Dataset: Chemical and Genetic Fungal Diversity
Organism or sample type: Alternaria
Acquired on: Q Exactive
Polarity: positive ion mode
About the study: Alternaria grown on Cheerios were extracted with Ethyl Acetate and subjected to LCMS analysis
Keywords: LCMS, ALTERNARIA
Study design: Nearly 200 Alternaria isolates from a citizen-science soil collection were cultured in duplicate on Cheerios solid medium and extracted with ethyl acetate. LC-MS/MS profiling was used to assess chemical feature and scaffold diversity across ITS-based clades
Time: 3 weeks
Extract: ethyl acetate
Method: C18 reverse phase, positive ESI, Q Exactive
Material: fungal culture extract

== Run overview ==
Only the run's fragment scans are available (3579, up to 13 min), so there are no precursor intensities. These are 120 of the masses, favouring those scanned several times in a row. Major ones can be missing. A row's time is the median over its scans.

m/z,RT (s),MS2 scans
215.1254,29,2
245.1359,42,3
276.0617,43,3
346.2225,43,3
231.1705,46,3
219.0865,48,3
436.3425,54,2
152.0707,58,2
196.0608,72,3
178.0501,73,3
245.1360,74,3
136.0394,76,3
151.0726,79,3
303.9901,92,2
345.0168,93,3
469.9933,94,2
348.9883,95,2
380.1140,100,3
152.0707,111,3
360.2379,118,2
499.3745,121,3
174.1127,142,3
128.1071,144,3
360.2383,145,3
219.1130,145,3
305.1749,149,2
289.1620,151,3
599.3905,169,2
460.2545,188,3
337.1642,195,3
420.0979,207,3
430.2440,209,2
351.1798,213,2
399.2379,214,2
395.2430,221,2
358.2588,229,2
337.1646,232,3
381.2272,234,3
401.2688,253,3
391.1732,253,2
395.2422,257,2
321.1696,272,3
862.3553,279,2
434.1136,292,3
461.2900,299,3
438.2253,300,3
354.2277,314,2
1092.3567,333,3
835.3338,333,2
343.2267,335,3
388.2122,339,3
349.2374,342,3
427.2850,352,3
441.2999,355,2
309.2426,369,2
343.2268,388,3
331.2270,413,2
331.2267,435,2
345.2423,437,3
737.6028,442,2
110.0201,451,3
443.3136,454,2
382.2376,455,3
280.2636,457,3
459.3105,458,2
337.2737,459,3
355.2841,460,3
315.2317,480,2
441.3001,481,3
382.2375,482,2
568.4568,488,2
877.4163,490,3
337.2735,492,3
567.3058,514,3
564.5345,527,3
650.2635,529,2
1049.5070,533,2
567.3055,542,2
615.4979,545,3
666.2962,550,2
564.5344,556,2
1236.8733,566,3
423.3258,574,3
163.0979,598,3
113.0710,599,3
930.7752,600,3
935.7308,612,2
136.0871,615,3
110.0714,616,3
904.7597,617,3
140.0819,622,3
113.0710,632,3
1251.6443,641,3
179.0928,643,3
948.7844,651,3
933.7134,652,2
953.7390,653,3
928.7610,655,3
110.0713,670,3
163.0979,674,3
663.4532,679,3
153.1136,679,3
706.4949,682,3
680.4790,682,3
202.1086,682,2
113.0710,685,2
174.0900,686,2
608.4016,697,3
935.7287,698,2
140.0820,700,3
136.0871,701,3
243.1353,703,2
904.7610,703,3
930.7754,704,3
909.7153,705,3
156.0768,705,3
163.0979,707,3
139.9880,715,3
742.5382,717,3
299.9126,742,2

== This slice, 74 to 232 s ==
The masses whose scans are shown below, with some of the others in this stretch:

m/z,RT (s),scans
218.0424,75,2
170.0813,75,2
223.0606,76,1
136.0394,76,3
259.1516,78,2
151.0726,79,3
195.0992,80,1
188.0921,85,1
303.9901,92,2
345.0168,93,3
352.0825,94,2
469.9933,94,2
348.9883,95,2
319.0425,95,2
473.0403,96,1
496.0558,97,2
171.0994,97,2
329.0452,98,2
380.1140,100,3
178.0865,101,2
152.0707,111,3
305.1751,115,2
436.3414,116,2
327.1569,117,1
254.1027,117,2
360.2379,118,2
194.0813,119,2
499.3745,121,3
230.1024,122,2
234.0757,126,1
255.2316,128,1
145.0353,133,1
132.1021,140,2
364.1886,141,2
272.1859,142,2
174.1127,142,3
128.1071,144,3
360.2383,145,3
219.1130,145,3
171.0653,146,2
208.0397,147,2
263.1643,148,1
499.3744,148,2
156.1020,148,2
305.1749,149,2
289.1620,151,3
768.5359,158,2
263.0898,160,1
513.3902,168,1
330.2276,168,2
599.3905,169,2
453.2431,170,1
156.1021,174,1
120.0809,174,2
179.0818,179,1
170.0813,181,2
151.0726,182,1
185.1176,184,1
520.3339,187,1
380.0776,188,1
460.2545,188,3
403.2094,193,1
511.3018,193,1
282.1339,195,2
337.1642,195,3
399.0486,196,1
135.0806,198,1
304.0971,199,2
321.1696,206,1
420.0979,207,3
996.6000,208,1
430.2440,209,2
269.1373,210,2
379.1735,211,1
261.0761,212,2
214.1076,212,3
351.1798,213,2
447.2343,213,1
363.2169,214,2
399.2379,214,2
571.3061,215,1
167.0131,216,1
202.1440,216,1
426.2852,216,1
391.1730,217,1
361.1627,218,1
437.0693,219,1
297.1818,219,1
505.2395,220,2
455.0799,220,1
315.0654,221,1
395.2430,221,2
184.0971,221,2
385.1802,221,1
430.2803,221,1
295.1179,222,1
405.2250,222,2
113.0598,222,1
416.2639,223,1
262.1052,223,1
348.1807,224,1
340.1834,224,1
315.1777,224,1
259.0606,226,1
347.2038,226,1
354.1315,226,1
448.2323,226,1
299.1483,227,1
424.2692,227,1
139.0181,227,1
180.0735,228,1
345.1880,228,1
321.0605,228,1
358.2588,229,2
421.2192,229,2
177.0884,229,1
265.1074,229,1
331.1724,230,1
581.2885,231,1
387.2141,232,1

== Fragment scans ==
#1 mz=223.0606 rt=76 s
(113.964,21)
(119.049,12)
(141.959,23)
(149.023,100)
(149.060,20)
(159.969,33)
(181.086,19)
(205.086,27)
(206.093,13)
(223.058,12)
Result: Neutral losses: C2H2O3 to 149.060. Fragments: 149.060 C9H9O2+, 149.023 C8H5O3+, 119.049 C8H7O+. Ion C11H11O5+, likely [M+H]+ of C11H10O5; structure open.

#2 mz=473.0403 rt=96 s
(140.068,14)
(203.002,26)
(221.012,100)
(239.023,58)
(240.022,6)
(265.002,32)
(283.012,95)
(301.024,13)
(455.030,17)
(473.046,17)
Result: Formula only (level 4): C14H7F3N8O8, [M+H]+.

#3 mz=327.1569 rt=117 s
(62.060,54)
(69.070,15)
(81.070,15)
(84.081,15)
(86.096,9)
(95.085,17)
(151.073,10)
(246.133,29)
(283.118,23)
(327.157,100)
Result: Fragments with one fitting formula: 95.085 C7H11+, 84.081 C5H10N+, 81.070 C6H9+, 69.070 C5H9+, 62.060 C2H8NO+. Often a marker: 84.081 (lysine or pipecolate immonium); isomers are possible.

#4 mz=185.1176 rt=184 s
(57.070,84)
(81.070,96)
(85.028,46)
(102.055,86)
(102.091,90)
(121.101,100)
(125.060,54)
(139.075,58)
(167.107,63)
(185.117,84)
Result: Neutral losses: H2O to 167.107, C2H6O to 139.075, CH2O2 + H2O to 121.101. Ion C10H17O3+, likely [M+H]+ of C10H16O3; structure open. Estimated probability 0.87.

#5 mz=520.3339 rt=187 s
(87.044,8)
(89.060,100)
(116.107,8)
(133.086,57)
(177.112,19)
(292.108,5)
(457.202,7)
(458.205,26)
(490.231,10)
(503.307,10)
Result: Fragments: 133.086 C6H13O3+, 89.060 C4H9O2+. Ion formula C22H50NO12+; adduct and structure open. Estimated probability 0.98. Likely class: Organooxygen compounds.

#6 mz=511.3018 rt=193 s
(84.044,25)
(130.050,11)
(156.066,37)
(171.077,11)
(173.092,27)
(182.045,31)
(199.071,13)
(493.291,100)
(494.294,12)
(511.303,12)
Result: Assigned ions: 493.291 C26H41N2O7+, 182.045 C8H8NO4+, 173.092 C7H13N2O3+, 156.066 C7H10NO3+. Tentative composition C26H43N2O8+. Estimated probability 0.74.

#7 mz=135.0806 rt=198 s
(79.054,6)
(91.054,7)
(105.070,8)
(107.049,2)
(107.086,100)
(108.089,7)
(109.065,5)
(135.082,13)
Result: Neutral losses: CO to 107.086. Assigned ions: 107.086 C8H11+, 105.070 C8H9+. Ion C9H11O+, likely [M+H]+ of C9H10O; structure open. Estimated probability 0.88. Likely class: Benzene and substituted derivatives.
Structure candidates for C9H10O [M+H]+, most likely first: 3,4-Dimethylbenzaldehyde, Cc1ccc(C=O)cc1C 0.15; 2,4-Dimethylbenzaldehyde, Cc1ccc(C=O)c(C)c1 0.07; 3,5-Dimethylbenzaldehyde, Cc1cc(C)cc(C=O)c1 0.04; something else 0.74

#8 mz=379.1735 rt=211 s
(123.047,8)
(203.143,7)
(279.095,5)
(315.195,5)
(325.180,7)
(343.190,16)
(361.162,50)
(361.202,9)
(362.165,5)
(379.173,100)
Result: Ion C18H28NaO7+, likely [M+Na]+ of C18H28O7; structure open. Estimated probability 0.94.

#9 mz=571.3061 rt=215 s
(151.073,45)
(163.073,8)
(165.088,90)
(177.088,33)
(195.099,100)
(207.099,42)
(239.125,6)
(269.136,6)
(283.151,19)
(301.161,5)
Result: Ranked ion formulas (unconfirmed): C31H48NaO6S+ 0.11.

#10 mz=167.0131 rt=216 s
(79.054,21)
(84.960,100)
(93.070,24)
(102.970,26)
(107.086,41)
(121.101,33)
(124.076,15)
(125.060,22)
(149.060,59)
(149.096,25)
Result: Reads as inorganic or metal-containing ion. A better scan would help confirm this. Estimated probability 0.78.

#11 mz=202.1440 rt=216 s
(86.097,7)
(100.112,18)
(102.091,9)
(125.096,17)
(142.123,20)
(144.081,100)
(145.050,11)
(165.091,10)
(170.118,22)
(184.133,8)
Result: Neutral losses: CH4O to 170.118, C2H4O2 to 142.123. Ion C10H20NO3+, likely [M+H]+ of C10H19NO3; structure open. Some main peaks are unassigned, so the spectrum may be mixed.

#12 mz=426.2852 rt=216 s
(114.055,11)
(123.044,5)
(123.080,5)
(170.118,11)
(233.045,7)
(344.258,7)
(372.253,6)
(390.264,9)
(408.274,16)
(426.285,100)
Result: Ion formula C23H40NO6+; adduct and structure open. Estimated probability 0.98.

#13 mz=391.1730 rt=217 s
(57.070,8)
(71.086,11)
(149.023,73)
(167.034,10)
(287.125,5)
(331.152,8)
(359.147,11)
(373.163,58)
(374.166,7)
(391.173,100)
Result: Neutral losses: H2O to 373.163, CH4O to 359.147, C2H4O2 to 331.152. Ion C19H28NaO7+, likely [M+Na]+ of C19H28O7; structure open. Estimated probability 0.75.

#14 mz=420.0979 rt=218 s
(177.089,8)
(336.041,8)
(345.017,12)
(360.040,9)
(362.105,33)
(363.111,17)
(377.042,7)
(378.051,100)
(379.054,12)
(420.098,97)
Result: Reads as iron adduct ion (FeC18H24N2O6+). Estimated probability 0.54.

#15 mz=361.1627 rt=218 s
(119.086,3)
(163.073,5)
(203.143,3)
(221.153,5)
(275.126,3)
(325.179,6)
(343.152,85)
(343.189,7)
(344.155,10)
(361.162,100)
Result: Neutral losses: H2O to 343.152. Ion C18H26NaO6+, likely [M+Na]+ of C18H26O6; structure open. Estimated probability 0.89.

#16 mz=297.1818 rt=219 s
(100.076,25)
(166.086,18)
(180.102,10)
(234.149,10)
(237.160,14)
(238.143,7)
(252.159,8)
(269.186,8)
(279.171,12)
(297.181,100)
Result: Neutral losses: H2O to 279.171, CO to 269.186, CH3NO to 252.159, C2H4O2 to 237.160. Fragments with one fitting formula: 100.076 C5H10NO+. Ranked ion formulas (unconfirmed): C15H25N2O4+ 0.78. Top candidate: [M+H]+ of C15H24N2O4.

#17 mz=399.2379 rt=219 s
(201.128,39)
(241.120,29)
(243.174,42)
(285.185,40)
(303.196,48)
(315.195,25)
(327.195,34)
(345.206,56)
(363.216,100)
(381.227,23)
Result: Neutral losses: H2O to 381.227, 2 H2O to 363.216, 3 H2O to 345.206.

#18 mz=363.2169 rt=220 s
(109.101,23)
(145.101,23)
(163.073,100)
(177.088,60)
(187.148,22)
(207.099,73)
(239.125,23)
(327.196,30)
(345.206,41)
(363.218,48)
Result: Neutral losses: H2O to 345.206, 2 H2O to 327.196. Ion C21H31O5+, likely [M+H]+ of C21H30O5; structure open. Estimated probability 0.72.

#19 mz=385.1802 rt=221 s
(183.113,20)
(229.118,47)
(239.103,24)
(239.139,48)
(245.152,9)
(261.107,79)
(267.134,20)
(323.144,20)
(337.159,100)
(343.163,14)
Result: Ion C13H26N6NaO6+, likely [M+Na]+ of C13H26N6O6; structure open. A better scan would help confirm this. Estimated probability 0.74.
Structure candidates for C13H26N6O6 [M+Na]+, most likely first: COCN(CO)c1nc(N(CO)COC)nc(N(COC)COC)n1 0.38; COCN(COC)c1nc(N(CO)CO)nc(N(COC)COC)n1 0.07; something else 0.55

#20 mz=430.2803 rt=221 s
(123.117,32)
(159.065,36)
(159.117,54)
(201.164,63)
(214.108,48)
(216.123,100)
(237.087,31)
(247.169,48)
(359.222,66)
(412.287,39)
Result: Tentative composition C22H40NO7+. Estimated probability 0.77.

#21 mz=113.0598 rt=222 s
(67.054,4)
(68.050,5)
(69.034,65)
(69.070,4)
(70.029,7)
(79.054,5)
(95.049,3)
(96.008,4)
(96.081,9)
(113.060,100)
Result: Ion formula C6H9O2+; adduct and structure open. Estimated probability 1.00.
Structure candidates for C6H10O3 [M+H-H2O]+, most likely first: (Hydroxyethyl)methacrylate, C=C(C)C(=O)OCCO 0.39; something else 0.61

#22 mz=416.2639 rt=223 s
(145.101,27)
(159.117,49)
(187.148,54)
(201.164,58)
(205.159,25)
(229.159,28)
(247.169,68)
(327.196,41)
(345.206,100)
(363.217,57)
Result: Peaks explained: 363.217 C21H31O5+, 345.206 C21H29O4+, 201.164 C15H21+. Ion C21H38NO7+, likely [M+NH4]+ of C21H34O7; structure open. Estimated probability 0.90.

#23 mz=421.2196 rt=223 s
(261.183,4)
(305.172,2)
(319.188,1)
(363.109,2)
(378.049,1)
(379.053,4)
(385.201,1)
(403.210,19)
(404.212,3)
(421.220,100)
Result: Ion C21H34NaO7+, likely [M+Na]+ of C21H34O7; structure open. Estimated probability 0.97.

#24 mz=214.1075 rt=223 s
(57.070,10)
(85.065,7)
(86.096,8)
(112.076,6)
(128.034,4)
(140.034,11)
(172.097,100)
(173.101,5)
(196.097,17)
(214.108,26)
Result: Ion formula C10H16NO4+; adduct and structure open. Estimated probability 1.00.

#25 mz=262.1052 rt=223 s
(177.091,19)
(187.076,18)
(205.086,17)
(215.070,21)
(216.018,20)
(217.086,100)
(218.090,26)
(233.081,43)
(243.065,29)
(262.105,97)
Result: Tentative composition C12H17NNaO4+. A better scan would help confirm this.

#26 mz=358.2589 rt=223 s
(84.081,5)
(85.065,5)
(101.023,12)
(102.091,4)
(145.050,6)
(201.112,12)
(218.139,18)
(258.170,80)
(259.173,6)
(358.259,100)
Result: Assigned ions: 258.170 C13H24NO4+, 218.139 C10H20NO4+. Ion C19H36NO5+, likely [M+H]+ of C19H35NO5; structure open. Estimated probability 0.99.
Structure candidates for C19H35NO5 [M+H]+, most likely first: CCCCOC(=O)CCC(=O)OCCN1C(C)(C)CC(O)CC1(C)C (in silico) 0.20; CC(C)COC(=O)CCC(=O)OCCN1C(C)(C)CC(O)CC1(C)C (in silico) 0.03; something else 0.77

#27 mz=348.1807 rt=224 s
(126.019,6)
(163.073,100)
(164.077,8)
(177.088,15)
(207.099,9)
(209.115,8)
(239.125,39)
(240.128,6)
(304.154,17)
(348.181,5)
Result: Tentative composition C19H26NO5+. A better scan would help confirm this. Some main peaks are unassigned, so the spectrum may be mixed.

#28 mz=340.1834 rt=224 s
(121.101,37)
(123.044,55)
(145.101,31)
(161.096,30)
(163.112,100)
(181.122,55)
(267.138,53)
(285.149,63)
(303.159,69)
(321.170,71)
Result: Ion C18H27O6+, likely [M+H]+ of C18H26O6; structure open. The selected precursor is its M+1 isotope peak. Estimated probability 0.87.

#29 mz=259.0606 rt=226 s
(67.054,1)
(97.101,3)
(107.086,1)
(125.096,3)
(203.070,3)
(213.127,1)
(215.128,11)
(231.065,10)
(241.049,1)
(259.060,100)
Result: Neutral losses: H2O to 241.049, CO to 231.065. Assigned ions: 231.065 C13H11O4+, 203.070 C12H11O3+. Tentative composition C14H11O5+.

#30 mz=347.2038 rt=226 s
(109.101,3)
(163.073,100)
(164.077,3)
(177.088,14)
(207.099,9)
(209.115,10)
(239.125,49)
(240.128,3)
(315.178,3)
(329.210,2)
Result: Tentatively COCNc1nc(N(COC)COC)nc(N(COC)COC)n1 (C13H26N6O5, [M+H]+). Estimated probability 0.69. Likely class: Triazines.
Structure candidates for C13H26N6O5 [M+H]+, most likely first: COCNc1nc(N(COC)COC)nc(N(COC)COC)n1 0.69; something else 0.31

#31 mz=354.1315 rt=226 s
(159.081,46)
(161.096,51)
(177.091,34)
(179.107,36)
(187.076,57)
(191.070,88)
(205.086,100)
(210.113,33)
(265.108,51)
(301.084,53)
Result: Reads as calcium adduct ion (CaC11H26N2O8+). Estimated probability 0.66.

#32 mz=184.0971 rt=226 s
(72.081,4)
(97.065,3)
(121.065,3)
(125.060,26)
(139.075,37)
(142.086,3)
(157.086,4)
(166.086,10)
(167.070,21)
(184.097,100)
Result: Assigned ions: 167.070 C9H11O3+, 166.086 C9H12NO2+, 157.086 C8H13O3+, 139.075 C8H11O2+, 125.060 C7H9O2+, 72.081 C4H10N+. Ion C9H14NO3+, likely [M+H]+ of C9H13NO3; structure open. Estimated probability 0.93.
Structure candidates for C9H13NO3 [M+H]+, most likely first: 3-Aipta, CC(=O)C1=C(O)C(C(C)C)NC1=O 0.15; something else 0.85

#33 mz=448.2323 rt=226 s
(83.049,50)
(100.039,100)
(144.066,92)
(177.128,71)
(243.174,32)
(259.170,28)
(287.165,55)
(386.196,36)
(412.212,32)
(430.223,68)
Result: Peaks explained: 144.066 C6H10NO3+, 100.039 C4H6NO2+. Ion C24H34NO7+, likely [M+H]+ of C24H33NO7; structure open. Estimated probability 0.94.

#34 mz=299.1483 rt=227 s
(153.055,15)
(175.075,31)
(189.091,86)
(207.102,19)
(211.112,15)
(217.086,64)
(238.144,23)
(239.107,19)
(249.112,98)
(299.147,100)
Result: Ranked ion formulas (unconfirmed): C15H23O6+ 0.62. Top candidate: [M+H]+ of C15H22O6. If C15H23O6+: assigned ions: 249.112 C14H17O4+, 217.086 C13H13O3+, 189.091 C12H13O2+.

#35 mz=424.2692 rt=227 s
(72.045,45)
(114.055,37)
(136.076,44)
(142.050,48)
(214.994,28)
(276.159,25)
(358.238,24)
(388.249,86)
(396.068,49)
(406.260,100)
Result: Ion formula C23H38NO6+; adduct and structure open. Estimated probability 0.98.

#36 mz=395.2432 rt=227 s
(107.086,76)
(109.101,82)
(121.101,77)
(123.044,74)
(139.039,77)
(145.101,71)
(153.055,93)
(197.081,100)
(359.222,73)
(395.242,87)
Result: Ion formula C22H35O6+; adduct and structure open. Estimated probability 1.00.

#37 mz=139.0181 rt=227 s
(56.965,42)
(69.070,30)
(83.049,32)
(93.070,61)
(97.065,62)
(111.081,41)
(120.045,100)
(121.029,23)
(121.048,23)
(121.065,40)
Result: Reads as calcium adduct ion (CaC4H7N2O+). A better scan would help confirm this. Estimated probability 0.77.

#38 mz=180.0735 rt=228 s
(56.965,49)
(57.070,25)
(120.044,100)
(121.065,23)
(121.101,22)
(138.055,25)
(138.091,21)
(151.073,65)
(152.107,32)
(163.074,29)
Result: Tentative composition C10H11O3+. The selected precursor is its M+1 isotope peak.

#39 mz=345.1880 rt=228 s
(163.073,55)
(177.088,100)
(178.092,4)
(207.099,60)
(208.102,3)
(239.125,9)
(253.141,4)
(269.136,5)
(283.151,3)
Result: Not annotated.

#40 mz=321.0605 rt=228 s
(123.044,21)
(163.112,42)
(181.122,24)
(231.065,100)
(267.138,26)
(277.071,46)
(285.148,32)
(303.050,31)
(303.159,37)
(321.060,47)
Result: Neutral losses: H2O to 303.050, CO2 to 277.071. Assigned ions: 303.050 C15H11O7+, 277.071 C14H13O6+, 231.065 C13H11O4+, 123.044 C7H7O2+. Tentatively alternarian acid, COc1cc(O)c(C(=O)O)c(-c2c(C)cc(C(=O)O)oc2=O)c1 or a related isomer (C15H12O8, [M+H]+).

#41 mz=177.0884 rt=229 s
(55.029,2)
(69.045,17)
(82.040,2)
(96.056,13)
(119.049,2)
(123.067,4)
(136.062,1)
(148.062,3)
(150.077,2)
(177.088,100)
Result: Neutral losses: HCN to 150.077. Ion C7H9N6+, likely [M+H]+ of C7H8N6; structure open. Estimated probability 0.75.

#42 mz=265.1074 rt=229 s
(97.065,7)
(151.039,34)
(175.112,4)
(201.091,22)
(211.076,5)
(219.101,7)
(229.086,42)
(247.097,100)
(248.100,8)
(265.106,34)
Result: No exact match. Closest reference: 2,4-diacetylphloroglucinol, CC(=O)c1c(O)cc(O)c(C(C)=O)c1O ([M+H]+ 211.0601), shifted by +54.0470 (+C4H6). (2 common, 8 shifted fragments) Formula C14H16O5, [M+H]+. Treat the relationship as a lead only.

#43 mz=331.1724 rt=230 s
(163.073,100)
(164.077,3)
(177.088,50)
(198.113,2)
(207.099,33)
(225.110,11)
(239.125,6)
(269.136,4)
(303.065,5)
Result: Tentative composition C12H23N6O5+. Estimated probability 0.78.
Structure candidates, most likely first: COCN(COC)c1nc(NC=O)nc(N(COC)COC)n1 as [M+H]+ 0.08; COCN(CO)c1nc(N(CO)COC)nc(N(CO)COC)n1 as [M+H-H2O]+ 0.06; COCN(CO)c1nc(N(CO)CO)nc(N(COC)COC)n1 as [M+H-H2O]+ 0.03; something else 0.83

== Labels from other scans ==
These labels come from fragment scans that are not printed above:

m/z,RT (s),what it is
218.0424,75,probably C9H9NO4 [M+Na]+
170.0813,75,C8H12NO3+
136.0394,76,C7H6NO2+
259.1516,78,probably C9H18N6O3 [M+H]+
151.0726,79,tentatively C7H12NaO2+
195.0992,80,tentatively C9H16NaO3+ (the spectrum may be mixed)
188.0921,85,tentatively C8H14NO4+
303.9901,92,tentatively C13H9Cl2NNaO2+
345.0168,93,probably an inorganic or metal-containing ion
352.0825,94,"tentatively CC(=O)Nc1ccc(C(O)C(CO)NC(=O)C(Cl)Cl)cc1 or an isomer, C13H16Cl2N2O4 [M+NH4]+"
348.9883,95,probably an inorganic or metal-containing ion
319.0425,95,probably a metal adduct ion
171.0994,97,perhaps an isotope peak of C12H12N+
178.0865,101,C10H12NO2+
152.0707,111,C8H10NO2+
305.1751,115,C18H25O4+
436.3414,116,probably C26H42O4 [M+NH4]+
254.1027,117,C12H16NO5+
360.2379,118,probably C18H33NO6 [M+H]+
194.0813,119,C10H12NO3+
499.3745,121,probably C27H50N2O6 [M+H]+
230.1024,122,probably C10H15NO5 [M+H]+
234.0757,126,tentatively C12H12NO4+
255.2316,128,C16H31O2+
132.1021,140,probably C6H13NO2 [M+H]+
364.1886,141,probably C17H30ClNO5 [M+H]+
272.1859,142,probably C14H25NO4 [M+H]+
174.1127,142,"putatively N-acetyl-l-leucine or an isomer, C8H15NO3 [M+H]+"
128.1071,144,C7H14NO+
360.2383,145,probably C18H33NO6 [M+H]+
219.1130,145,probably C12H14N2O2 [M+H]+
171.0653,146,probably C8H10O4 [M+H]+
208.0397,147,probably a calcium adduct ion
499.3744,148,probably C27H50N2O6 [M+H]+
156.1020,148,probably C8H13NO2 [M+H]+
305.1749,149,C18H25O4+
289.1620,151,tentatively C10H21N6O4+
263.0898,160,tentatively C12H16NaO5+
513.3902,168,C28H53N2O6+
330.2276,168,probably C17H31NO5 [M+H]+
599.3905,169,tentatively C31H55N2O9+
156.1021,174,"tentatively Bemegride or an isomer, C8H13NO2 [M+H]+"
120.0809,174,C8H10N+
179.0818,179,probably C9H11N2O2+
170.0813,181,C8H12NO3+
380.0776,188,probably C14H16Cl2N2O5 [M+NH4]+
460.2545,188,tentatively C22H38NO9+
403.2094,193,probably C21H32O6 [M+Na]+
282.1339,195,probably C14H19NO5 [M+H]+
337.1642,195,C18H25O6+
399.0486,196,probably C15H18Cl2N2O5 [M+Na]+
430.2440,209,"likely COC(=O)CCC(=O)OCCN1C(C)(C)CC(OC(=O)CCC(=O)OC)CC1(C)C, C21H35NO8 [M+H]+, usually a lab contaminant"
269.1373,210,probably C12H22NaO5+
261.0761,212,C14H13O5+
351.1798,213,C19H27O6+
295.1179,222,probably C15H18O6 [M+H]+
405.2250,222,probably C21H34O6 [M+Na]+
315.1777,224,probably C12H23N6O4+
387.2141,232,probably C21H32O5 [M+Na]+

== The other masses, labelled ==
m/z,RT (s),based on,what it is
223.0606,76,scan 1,probably C11H10O5 [M+H]+
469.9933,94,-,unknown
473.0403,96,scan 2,probably C14H7F3N8O8 [M+H]+
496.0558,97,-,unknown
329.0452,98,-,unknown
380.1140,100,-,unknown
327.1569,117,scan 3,unknown
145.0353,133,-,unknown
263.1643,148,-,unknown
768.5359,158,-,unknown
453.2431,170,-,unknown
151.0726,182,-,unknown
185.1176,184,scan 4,probably C10H16O3 [M+H]+
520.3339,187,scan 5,C22H50NO12+
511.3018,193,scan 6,tentatively C26H43N2O8+
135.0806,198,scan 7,probably C9H10O [M+H]+
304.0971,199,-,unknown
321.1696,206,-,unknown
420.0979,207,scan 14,probably an iron adduct ion
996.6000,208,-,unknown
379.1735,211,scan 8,probably C18H28O7 [M+Na]+
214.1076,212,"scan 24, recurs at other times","C10H16NO4+ (perhaps background, or a peak's tail)"
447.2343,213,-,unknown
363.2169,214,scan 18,probably C21H30O5 [M+H]+
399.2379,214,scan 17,unknown
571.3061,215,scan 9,unknown
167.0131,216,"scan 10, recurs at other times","probably an inorganic or metal-containing ion (perhaps background, or a peak's tail)"
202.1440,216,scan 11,probably C10H19NO3 [M+H]+ (the spectrum may be mixed)
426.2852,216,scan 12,C23H40NO6+
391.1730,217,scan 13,probably C19H28O7 [M+Na]+
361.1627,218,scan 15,probably C18H26O6 [M+Na]+
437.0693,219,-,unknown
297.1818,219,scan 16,unknown
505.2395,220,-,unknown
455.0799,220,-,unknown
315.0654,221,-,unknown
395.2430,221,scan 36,C22H35O6+
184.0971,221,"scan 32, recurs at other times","probably C9H13NO3 [M+H]+ (perhaps background, or a peak's tail)"
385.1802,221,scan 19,probably C13H26N6O6 [M+Na]+
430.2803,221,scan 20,tentatively C22H40NO7+
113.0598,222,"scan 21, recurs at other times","C6H9O2+ (perhaps background, or a peak's tail)"
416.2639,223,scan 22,probably C21H34O7 [M+NH4]+
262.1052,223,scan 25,tentatively C12H17NNaO4+
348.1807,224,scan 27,tentatively C19H26NO5+ (the spectrum may be mixed)
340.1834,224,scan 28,perhaps an isotope peak of C18H27O6+
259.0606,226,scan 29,tentatively C14H11O5+
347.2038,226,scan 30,"tentatively COCNc1nc(N(COC)COC)nc(N(COC)COC)n1, C13H26N6O5 [M+H]+, usually a lab contaminant"
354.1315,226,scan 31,probably a calcium adduct ion
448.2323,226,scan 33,probably C24H33NO7 [M+H]+
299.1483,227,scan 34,unknown
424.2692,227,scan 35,C23H38NO6+
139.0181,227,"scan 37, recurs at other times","probably a calcium adduct ion (perhaps background, or a peak's tail)"
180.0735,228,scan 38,perhaps an isotope peak of C10H11O3+
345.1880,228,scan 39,unknown
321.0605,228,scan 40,"tentatively alternarian acid or an isomer, C15H12O8 [M+H]+"
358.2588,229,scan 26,probably C19H35NO5 [M+H]+
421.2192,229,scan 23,probably C21H34O7 [M+Na]+
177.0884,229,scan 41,probably C7H8N6 [M+H]+
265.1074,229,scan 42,probably C14H16O5 [M+H]+
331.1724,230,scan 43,tentatively C12H23N6O5+
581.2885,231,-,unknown